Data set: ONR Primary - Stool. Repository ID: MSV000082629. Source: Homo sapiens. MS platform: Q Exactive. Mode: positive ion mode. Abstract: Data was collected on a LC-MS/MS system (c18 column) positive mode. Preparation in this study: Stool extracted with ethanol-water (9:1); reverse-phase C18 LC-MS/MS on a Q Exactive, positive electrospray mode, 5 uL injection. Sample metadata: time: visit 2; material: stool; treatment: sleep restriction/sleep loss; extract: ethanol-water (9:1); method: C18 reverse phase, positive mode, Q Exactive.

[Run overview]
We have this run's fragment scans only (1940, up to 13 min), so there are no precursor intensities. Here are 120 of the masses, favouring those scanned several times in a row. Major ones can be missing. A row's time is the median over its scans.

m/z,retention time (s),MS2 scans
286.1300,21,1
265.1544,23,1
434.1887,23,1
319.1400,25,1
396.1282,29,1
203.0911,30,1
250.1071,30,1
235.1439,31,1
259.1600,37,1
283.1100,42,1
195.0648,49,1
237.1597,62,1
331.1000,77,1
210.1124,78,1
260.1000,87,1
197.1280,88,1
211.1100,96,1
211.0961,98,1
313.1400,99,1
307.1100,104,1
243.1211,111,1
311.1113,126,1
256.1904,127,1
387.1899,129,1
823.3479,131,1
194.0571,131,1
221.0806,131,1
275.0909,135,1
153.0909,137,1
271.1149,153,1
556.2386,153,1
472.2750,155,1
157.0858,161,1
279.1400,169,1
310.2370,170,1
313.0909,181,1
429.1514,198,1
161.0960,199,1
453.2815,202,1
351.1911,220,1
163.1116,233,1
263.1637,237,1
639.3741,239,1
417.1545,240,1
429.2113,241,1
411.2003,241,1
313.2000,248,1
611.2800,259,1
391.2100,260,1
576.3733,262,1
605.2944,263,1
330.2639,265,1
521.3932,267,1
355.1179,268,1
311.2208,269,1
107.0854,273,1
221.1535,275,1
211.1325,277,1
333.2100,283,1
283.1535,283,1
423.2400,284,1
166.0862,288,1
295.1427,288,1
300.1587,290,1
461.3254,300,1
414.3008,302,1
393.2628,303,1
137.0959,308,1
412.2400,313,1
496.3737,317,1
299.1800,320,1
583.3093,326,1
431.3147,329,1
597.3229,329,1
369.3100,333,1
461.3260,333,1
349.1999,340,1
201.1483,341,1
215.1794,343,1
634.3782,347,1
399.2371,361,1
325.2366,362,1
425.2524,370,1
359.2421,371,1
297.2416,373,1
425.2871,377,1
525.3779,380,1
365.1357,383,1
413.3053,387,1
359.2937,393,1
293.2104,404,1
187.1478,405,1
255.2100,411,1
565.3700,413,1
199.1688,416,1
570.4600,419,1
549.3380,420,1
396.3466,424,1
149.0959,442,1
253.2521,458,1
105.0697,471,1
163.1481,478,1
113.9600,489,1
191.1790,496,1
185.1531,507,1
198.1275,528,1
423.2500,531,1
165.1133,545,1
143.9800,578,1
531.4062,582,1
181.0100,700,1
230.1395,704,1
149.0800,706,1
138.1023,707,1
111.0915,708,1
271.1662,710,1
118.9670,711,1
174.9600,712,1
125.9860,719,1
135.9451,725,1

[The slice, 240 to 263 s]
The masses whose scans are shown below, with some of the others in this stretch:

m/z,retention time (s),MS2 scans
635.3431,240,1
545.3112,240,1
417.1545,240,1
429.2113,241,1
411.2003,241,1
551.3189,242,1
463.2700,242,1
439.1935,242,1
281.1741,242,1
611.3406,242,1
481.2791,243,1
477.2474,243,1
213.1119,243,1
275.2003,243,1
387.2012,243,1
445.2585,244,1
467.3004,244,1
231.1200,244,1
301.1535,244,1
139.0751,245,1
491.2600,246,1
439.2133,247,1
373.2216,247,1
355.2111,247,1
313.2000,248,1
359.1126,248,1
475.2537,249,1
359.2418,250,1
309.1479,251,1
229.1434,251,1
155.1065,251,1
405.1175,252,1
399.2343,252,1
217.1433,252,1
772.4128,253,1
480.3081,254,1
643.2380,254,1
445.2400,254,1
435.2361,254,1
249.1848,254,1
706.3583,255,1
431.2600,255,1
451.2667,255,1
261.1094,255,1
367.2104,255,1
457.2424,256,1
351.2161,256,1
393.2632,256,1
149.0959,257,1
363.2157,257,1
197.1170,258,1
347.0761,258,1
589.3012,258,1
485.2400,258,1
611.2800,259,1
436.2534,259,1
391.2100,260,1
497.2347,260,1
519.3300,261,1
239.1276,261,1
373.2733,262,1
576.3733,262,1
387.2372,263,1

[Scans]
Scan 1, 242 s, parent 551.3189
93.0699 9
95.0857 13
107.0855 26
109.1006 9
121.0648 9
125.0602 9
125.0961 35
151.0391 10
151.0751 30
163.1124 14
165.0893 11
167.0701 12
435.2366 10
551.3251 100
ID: Fragments with one fitting formula: 125.0961 C8H13O+, 125.0602 C7H9O2+, 121.0648 C8H9O+, 109.1006 C8H13+, 107.0855 C8H11+, 95.0857 C7H11+, 93.0699 C7H9+. No formula scored well. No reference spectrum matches.

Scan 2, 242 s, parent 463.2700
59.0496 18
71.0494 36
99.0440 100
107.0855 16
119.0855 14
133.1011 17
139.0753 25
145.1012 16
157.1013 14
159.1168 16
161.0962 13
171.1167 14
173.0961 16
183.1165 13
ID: Ion formula C26H39O7+; adduct and structure open. (p = 1.00).
Assigned peaks: m/z 183.1165 C14H15+; m/z 173.0961 C12H13O+; m/z 171.1167 C13H15+; m/z 161.0962 C11H13O+; m/z 159.1168 C12H15+; m/z 157.1013 C12H13+; m/z 145.1012 C11H13+; m/z 139.0753 C8H11O2+; m/z 133.1011 C10H13+; m/z 119.0855 C9H11+; m/z 107.0855 C8H11+; m/z 99.0440 C5H7O2+; m/z 71.0494 C4H7O+; m/z 59.0496 C3H7O+

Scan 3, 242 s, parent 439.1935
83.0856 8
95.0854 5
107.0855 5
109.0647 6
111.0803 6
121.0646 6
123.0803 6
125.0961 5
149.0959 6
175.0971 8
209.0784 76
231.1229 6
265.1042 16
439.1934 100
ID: Ion C20H32NaO9+, likely [M+Na]+ of C20H32O9; structure open. (p = 0.92).
Assigned peaks: m/z 439.1934 precursor; m/z 265.1042 C12H18NaO5+ loss of C8H14O4; m/z 231.1229 C11H19O5+; m/z 209.0784 C9H14NaO4+; m/z 175.0971 C8H15O4+; m/z 149.0959 C10H13O+; m/z 125.0961 C8H13O+; m/z 123.0803 C8H11O+; m/z 121.0646 C8H9O+; m/z 111.0803 C7H11O+; m/z 109.0647 C7H9O+; m/z 107.0855 C8H11+; m/z 95.0854 C7H11+; m/z 83.0856 C6H11+

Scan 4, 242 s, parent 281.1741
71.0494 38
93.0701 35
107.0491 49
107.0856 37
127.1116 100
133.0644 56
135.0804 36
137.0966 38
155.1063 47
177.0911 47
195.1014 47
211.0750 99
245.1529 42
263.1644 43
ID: Ion C16H25O4+, likely [M+H]+ of C16H24O4; structure open. (p = 0.93).
Assigned peaks: m/z 263.1644 C16H23O3+ loss of H2O; m/z 245.1529 C16H21O2+ loss of 2 H2O; m/z 195.1014 C11H15O3+ loss of C5H10O; m/z 177.0911 C11H13O2+ loss of C5H12O2; m/z 155.1063 C9H15O2+ loss of C7H10O2; m/z 137.0966 C9H13O+ loss of C7H12O3; m/z 135.0804 C9H11O+ loss of C7H14O3; m/z 133.0644 C9H9O+ loss of C7H16O3; m/z 127.1116 C8H15O+ loss of C8H10O3; m/z 107.0856 C8H11+ loss of C8H14O4; m/z 107.0491 C7H7O+ loss of C9H18O3; m/z 93.0701 C7H9+ loss of C9H16O4; m/z 71.0494 C4H7O+

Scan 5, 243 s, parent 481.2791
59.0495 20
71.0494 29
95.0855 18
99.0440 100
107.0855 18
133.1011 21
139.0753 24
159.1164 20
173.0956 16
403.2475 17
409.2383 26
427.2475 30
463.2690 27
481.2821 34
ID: Tentative composition C26H41O8+. (p = 0.84).
Assigned peaks: m/z 481.2821 precursor; m/z 463.2690 C26H39O7+ loss of H2O; m/z 427.2475 C26H35O5+ loss of 3 H2O; m/z 409.2383 C26H33O4+; m/z 403.2475 C24H35O5+ loss of C2H6O3; m/z 173.0956 C12H13O+; m/z 159.1164 C12H15+; m/z 139.0753 C8H11O2+; m/z 133.1011 C10H13+; m/z 107.0855 C8H11+; m/z 99.0440 C5H7O2+; m/z 95.0855 C7H11+; m/z 71.0494 C4H7O+; m/z 59.0495 C3H7O+

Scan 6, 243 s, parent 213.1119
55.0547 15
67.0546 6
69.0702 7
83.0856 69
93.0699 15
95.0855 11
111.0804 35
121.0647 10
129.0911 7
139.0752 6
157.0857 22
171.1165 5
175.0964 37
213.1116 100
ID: Ion formula C11H17O4+; adduct and structure open. (p = 0.99).
Assigned peaks: m/z 213.1116 precursor; m/z 175.0964 C8H15O4+ loss of C3H2; m/z 157.0857 C8H13O3+ loss of C3H4O; m/z 139.0752 C8H11O2+ loss of C3H6O2; m/z 129.0911 C7H13O2+ loss of C4H4O2; m/z 121.0647 C8H9O+ loss of C3H8O3; m/z 111.0804 C7H11O+ loss of C4H6O3; m/z 95.0855 C7H11+ loss of C4H6O4; m/z 93.0699 C7H9+ loss of C4H8O4; m/z 83.0856 C6H11+ loss of C5H6O4; m/z 69.0702 C5H9+ loss of C6H8O4; m/z 67.0546 C5H7+ loss of C6H10O4; m/z 55.0547 C4H7+ loss of C7H10O4

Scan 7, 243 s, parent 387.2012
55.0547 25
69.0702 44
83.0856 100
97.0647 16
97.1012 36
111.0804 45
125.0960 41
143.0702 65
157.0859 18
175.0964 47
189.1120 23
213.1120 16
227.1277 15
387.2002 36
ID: Ion formula C19H31O8+; adduct and structure open. (p = 0.96).
Assigned peaks: m/z 387.2002 precursor; m/z 227.1277 C12H19O4+ loss of C7H12O4; m/z 213.1120 C11H17O4+ loss of C8H14O4; m/z 189.1120 C9H17O4+ loss of C10H14O4; m/z 175.0964 C8H15O4+; m/z 157.0859 C8H13O3+; m/z 143.0702 C7H11O3+; m/z 125.0960 C8H13O+; m/z 111.0804 C7H11O+; m/z 97.1012 C7H13+; m/z 97.0647 C6H9O+; m/z 83.0856 C6H11+; m/z 69.0702 C5H9+; m/z 55.0547 C4H7+

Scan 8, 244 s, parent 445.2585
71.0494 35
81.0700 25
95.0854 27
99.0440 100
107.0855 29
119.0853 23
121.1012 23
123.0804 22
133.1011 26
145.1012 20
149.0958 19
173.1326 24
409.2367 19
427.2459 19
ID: Tentative composition C26H37O6+. (p = 0.63).
Assigned peaks: m/z 409.2367 C26H33O4+ loss of 2 H2O; m/z 173.1326 C13H17+; m/z 149.0958 C10H13O+; m/z 145.1012 C11H13+; m/z 133.1011 C10H13+; m/z 123.0804 C8H11O+; m/z 119.0853 C9H11+; m/z 107.0855 C8H11+; m/z 99.0440 C5H7O2+; m/z 95.0854 C7H11+; m/z 81.0700 C6H9+; m/z 71.0494 C4H7O+

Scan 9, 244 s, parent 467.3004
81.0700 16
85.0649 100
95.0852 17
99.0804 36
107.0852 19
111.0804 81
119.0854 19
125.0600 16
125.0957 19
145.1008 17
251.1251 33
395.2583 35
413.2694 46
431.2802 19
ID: Ion C26H43O7+, likely [M+H]+ of C26H42O7; structure open. (p = 0.75).
Assigned peaks: m/z 431.2802 C26H39O5+ loss of 2 H2O; m/z 413.2694 C26H37O4+ loss of 3 H2O; m/z 395.2583 C26H35O3+; m/z 145.1008 C11H13+; m/z 125.0957 C8H13O+; m/z 125.0600 C7H9O2+; m/z 119.0854 C9H11+; m/z 111.0804 C7H11O+; m/z 107.0852 C8H11+; m/z 99.0804 C6H11O+; m/z 95.0852 C7H11+; m/z 85.0649 C5H9O+; m/z 81.0700 C6H9+

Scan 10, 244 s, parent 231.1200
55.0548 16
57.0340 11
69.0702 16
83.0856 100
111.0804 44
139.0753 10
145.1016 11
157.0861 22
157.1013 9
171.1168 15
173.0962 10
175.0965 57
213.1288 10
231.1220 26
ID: Fragments with one fitting formula: 171.1168 C13H15+, 157.1013 C12H13+, 157.0861 C8H13O3+, 145.1016 C11H13+, 69.0702 C5H9+, 55.0548 C4H7+. Candidate ion formulas, none certain: C9H20NaO5+, score 0.22. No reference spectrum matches.

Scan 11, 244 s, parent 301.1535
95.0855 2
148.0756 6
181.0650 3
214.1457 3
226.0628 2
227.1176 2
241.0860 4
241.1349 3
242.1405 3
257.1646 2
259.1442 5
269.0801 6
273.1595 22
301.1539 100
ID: Tentative composition C17H21N2O3+. A better scan would help confirm this. (p = 0.78).
Assigned peaks: m/z 301.1539 precursor; m/z 273.1595 C16H21N2O2+ loss of CO; m/z 259.1442 C15H19N2O2+ loss of C2H2O; m/z 257.1646 C16H21N2O+ loss of CO2; m/z 242.1405 C15H18N2O+•; m/z 241.0860 C15H13O3+ loss of C2H8N2; m/z 227.1176 C14H15N2O+ loss of C3H6O2; m/z 226.0628 C14H10O3+•; m/z 214.1457 C14H18N2+•; m/z 181.0650 C13H9O+ loss of C4H12N2O2; m/z 148.0756 C9H10NO+ loss of C8H11NO2; m/z 95.0855 C7H11+

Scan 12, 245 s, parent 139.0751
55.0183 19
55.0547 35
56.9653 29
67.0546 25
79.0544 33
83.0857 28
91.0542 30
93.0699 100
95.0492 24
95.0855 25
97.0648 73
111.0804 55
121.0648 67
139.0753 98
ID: Ion C8H11O2+, likely [M+H]+ of C8H10O2; structure open. (p = 0.94).
Assigned peaks: m/z 139.0753 precursor; m/z 121.0648 C8H9O+ loss of H2O; m/z 111.0804 C7H11O+ loss of CO; m/z 97.0648 C6H9O+ loss of C2H2O; m/z 95.0855 C7H11+ loss of CO2; m/z 95.0492 C6H7O+ loss of C2H4O; m/z 93.0699 C7H9+ loss of CH2O2; m/z 91.0542 C7H7+ loss of CH4O2; m/z 83.0857 C6H11+ loss of C2O2; m/z 79.0544 C6H7+ loss of C2H4O2; m/z 67.0546 C5H7+ loss of C3H4O2; m/z 55.0547 C4H7+ loss of C4H4O2; m/z 55.0183 C3H3O+ loss of C5H8O

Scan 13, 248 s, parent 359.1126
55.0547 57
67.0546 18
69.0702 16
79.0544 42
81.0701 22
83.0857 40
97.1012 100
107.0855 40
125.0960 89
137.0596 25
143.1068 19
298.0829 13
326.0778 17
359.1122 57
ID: Candidate ion formulas, none certain: C19H19O7+, score 0.87. Top candidate: [M+H]+ of C19H18O7. Assuming C19H19O7+: peaks explained: 137.0596 C8H9O2+, 125.0960 C8H13O+, 107.0855 C8H11+, 97.1012 C7H13+, 83.0857 C6H11+, 81.0701 C6H9+, 79.0544 C6H7+, 69.0702 C5H9+, 67.0546 C5H7+, 55.0547 C4H7+. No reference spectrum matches.

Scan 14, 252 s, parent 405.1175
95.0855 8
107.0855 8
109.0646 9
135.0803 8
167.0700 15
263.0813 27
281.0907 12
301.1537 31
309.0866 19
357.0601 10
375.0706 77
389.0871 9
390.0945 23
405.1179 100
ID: Tentative composition C20H21O9+. (p = 0.84). Likely class: Flavonoids.
Assigned peaks: m/z 405.1179 precursor; m/z 390.0945 C19H18O9+•; m/z 389.0871 C19H17O9+ loss of CH4; m/z 375.0706 C18H15O9+ loss of C2H6; m/z 357.0601 C18H13O8+; m/z 167.0700 C9H11O3+; m/z 135.0803 C9H11O+; m/z 109.0646 C7H9O+; m/z 107.0855 C8H11+; m/z 95.0855 C7H11+

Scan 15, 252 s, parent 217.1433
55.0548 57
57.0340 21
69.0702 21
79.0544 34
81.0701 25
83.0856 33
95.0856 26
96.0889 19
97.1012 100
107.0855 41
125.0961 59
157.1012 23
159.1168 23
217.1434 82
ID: Tentatively the lipid MG 8:0;O (C11H22O5, [M+H-H2O]+). (p = 0.78).
Assigned peaks: m/z 217.1434 precursor; m/z 125.0961 C8H13O+ loss of C3H8O3; m/z 107.0855 C8H11+; m/z 97.1012 C7H13+ loss of C4H8O4; m/z 95.0856 C7H11+ loss of C4H10O4; m/z 83.0856 C6H11+ loss of C5H10O4; m/z 81.0701 C6H9+ loss of C5H12O4; m/z 79.0544 C6H7+; m/z 69.0702 C5H9+ loss of C6H12O4; m/z 57.0340 C3H5O+ loss of C8H16O3; m/z 55.0548 C4H7+ loss of C7H14O4

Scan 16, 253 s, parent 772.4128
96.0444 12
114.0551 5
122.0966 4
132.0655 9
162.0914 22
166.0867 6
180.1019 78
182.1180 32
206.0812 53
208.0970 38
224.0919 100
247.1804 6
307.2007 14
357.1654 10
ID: Fragments with one fitting formula: 166.0867 C9H12NO2+, 132.0655 C5H10NO3+, 114.0551 C5H8NO2+, 96.0444 C5H6NO+. No formula scored well. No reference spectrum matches.

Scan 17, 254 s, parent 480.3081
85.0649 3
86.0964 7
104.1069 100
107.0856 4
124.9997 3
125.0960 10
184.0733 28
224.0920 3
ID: Tentatively the lipid LPC 15:1 (C23H46NO7P, [M+H]+). (p = 0.54).
Assigned peaks: m/z 184.0733 C5H15NO4P+; m/z 125.0960 C8H13O+; m/z 104.1069 C5H14NO+; m/z 86.0964 C5H12N+

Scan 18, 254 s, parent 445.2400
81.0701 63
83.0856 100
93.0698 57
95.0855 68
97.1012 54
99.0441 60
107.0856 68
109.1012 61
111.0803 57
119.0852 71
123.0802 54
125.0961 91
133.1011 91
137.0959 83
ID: Tentative composition C20H38NaO9+. This ion alone may not settle the call. (p = 0.82).
Assigned peaks: m/z 137.0959 C9H13O+; m/z 133.1011 C10H13+; m/z 125.0961 C8H13O+; m/z 123.0802 C8H11O+; m/z 119.0852 C9H11+; m/z 111.0803 C7H11O+; m/z 109.1012 C8H13+; m/z 107.0856 C8H11+; m/z 99.0441 C5H7O2+; m/z 97.1012 C7H13+; m/z 95.0855 C7H11+; m/z 93.0698 C7H9+; m/z 83.0856 C6H11+; m/z 81.0701 C6H9+

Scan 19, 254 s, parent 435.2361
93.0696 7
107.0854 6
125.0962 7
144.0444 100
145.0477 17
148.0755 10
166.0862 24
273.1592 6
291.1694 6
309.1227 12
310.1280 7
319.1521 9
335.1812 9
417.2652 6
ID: Fragments with one fitting formula: 125.0962 C8H13O+, 107.0854 C8H11+, 93.0696 C7H9+. No formula scored well. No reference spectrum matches.

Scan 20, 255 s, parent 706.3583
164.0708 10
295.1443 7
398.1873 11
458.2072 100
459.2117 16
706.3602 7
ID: No formula scored well. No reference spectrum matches.

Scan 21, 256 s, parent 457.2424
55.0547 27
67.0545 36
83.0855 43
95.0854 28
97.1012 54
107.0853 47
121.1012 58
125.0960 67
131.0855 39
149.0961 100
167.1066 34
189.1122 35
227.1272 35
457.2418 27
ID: Tentative composition C23H37O9+. (p = 0.56).
Assigned peaks: m/z 457.2418 precursor; m/z 227.1272 C12H19O4+; m/z 189.1122 C9H17O4+; m/z 167.1066 C10H15O2+; m/z 149.0961 C10H13O+; m/z 131.0855 C10H11+; m/z 125.0960 C8H13O+; m/z 107.0853 C8H11+; m/z 97.1012 C7H13+; m/z 95.0854 C7H11+; m/z 83.0855 C6H11+; m/z 67.0545 C5H7+; m/z 55.0547 C4H7+

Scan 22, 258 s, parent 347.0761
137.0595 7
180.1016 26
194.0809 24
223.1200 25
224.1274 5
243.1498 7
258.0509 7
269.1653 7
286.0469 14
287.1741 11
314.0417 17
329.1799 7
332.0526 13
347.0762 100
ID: No formula scored well. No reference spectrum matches.

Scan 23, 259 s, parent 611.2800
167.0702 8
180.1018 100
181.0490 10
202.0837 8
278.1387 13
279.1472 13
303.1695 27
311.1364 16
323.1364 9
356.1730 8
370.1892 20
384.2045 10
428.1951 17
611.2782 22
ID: Ion C33H40N4NaO6+, likely [M+Na]+ of C33H40N4O6; structure open. (p = 0.75).
Chance of each structure for C33H40N4O6 [M+Na]+: 0.23 C=CC1=C(C)C(Cc2[nH]c(Cc3[nH]c(CC4NC(=O)C(C)=C4C=C)c(C)c3CCC(=O)O)c(CCC(=O)O)c2C)NC1=O; 0.77 not listed
Assigned peaks: m/z 611.2782 precursor; m/z 384.2045 C23H27N3NaO+; m/z 370.1892 C22H25N3NaO+; m/z 356.1730 C21H23N3NaO+; m/z 323.1364 C17H20N2NaO3+; m/z 311.1364 C16H20N2NaO3+; m/z 303.1695 C17H23N2O3+; m/z 279.1472 C16H20N2NaO+; m/z 278.1387 C15H20NO4+; m/z 202.0837 C10H13NNaO2+; m/z 180.1018 C10H14NO2+; m/z 167.0702 C9H11O3+

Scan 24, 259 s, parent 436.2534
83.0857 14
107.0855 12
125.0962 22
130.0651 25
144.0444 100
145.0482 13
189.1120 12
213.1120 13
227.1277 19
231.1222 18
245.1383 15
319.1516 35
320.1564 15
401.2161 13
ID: Tentative composition C20H38NO9+. This ion alone may not settle the call. (p = 0.85).
Assigned peaks: m/z 401.2161 C20H33O8+ loss of H2O + NH3; m/z 245.1383 C12H21O5+ loss of C8H17NO4; m/z 231.1222 C11H19O5+; m/z 227.1277 C12H19O4+; m/z 213.1120 C11H17O4+; m/z 189.1120 C9H17O4+; m/z 125.0962 C8H13O+; m/z 107.0855 C8H11+; m/z 83.0857 C6H11+

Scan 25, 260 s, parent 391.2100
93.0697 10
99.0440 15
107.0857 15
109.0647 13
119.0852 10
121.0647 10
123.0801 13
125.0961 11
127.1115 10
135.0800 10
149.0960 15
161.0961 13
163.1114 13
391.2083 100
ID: Ion C20H32NaO6+, likely [M+Na]+ of C20H32O6; structure open. This ion alone may not settle the call. (p = 0.75).
Assigned peaks: m/z 391.2083 precursor; m/z 163.1114 C11H15O+; m/z 161.0961 C11H13O+; m/z 149.0960 C10H13O+; m/z 135.0800 C9H11O+; m/z 127.1115 C8H15O+; m/z 125.0961 C8H13O+; m/z 123.0801 C8H11O+; m/z 121.0647 C8H9O+; m/z 119.0852 C9H11+; m/z 109.0647 C7H9O+; m/z 107.0857 C8H11+; m/z 99.0440 C5H7O2+; m/z 93.0697 C7H9+

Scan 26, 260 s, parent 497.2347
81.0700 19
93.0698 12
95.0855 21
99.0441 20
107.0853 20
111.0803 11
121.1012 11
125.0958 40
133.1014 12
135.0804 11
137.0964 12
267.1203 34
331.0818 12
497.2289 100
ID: Fragments with one fitting formula: 137.0964 C9H13O+, 135.0804 C9H11O+, 133.1014 C10H13+, 125.0958 C8H13O+, 111.0803 C7H11O+, 107.0853 C8H11+, 99.0441 C5H7O2+, 95.0855 C7H11+, 93.0698 C7H9+, 81.0700 C6H9+. Candidate ion formulas, none certain: C29H37O5S+, score 0.25; C23H38NaO10+, score 0.16. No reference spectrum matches.

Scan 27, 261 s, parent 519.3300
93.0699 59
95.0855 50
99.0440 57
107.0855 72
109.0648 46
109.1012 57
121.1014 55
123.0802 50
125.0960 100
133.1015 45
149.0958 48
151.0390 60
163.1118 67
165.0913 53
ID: Ion C30H47O7+, likely [M+H]+ of C30H46O7; structure open. (p = 0.71).
Chance of each structure for C30H46O7 [M+H]+: 0.13 Cucurbitacin F, CC(C)(O)C=CC(=O)C(C)(O)C1C(O)CC2(C)C3CC=C4C(CC(O)C(O)C4(C)C)C3(C)C(=O)CC12C; 0.87 not listed
Assigned peaks: m/z 165.0913 C10H13O2+; m/z 163.1118 C11H15O+; m/z 151.0390 C8H7O3+; m/z 149.0958 C10H13O+; m/z 133.1015 C10H13+; m/z 125.0960 C8H13O+; m/z 123.0802 C8H11O+; m/z 109.1012 C8H13+; m/z 109.0648 C7H9O+; m/z 107.0855 C8H11+; m/z 99.0440 C5H7O2+; m/z 95.0855 C7H11+; m/z 93.0699 C7H9+

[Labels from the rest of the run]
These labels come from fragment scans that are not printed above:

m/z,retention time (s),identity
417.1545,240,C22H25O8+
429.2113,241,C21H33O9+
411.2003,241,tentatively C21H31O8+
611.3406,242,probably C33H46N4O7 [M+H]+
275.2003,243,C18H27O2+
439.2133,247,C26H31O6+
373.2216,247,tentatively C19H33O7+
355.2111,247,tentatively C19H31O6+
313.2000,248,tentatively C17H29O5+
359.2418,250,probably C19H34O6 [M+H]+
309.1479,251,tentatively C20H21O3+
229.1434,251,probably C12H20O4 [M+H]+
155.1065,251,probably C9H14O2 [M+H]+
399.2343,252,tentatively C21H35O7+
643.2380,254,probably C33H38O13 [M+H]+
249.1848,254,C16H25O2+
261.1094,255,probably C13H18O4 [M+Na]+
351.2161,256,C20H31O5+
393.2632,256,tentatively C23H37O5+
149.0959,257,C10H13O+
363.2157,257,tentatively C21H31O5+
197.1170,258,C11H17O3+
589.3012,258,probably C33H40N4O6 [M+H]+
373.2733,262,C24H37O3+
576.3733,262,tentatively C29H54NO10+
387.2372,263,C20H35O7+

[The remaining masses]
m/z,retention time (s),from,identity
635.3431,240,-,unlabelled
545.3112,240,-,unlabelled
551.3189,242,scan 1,unlabelled
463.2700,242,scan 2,C26H39O7+
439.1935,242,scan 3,probably C20H32O9 [M+Na]+
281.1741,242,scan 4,probably C16H24O4 [M+H]+
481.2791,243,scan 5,tentatively C26H41O8+
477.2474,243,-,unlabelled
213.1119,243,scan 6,C11H17O4+
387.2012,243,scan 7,C19H31O8+
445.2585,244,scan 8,tentatively C26H37O6+
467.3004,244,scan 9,probably C26H42O7 [M+H]+
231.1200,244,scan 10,unlabelled
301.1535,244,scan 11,tentatively C17H21N2O3+
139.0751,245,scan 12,probably C8H10O2 [M+H]+
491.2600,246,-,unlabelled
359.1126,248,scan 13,unlabelled
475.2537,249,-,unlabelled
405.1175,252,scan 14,tentatively C20H21O9+
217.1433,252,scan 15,"tentatively MG 8:0;O, C11H22O5 [M+H-H2O]+"
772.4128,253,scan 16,unlabelled
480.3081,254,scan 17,"tentatively LPC 15:1, C23H46NO7P [M+H]+"
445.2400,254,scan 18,tentatively C20H38NaO9+
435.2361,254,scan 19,unlabelled
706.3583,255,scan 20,unlabelled
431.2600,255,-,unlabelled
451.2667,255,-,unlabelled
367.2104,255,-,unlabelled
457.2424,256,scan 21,tentatively C23H37O9+
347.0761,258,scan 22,unlabelled
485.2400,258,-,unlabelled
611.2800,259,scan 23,probably C33H40N4O6 [M+Na]+
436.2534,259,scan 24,tentatively C20H38NO9+
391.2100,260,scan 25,probably C20H32O6 [M+Na]+
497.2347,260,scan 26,unlabelled
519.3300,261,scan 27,probably C30H46O7 [M+H]+
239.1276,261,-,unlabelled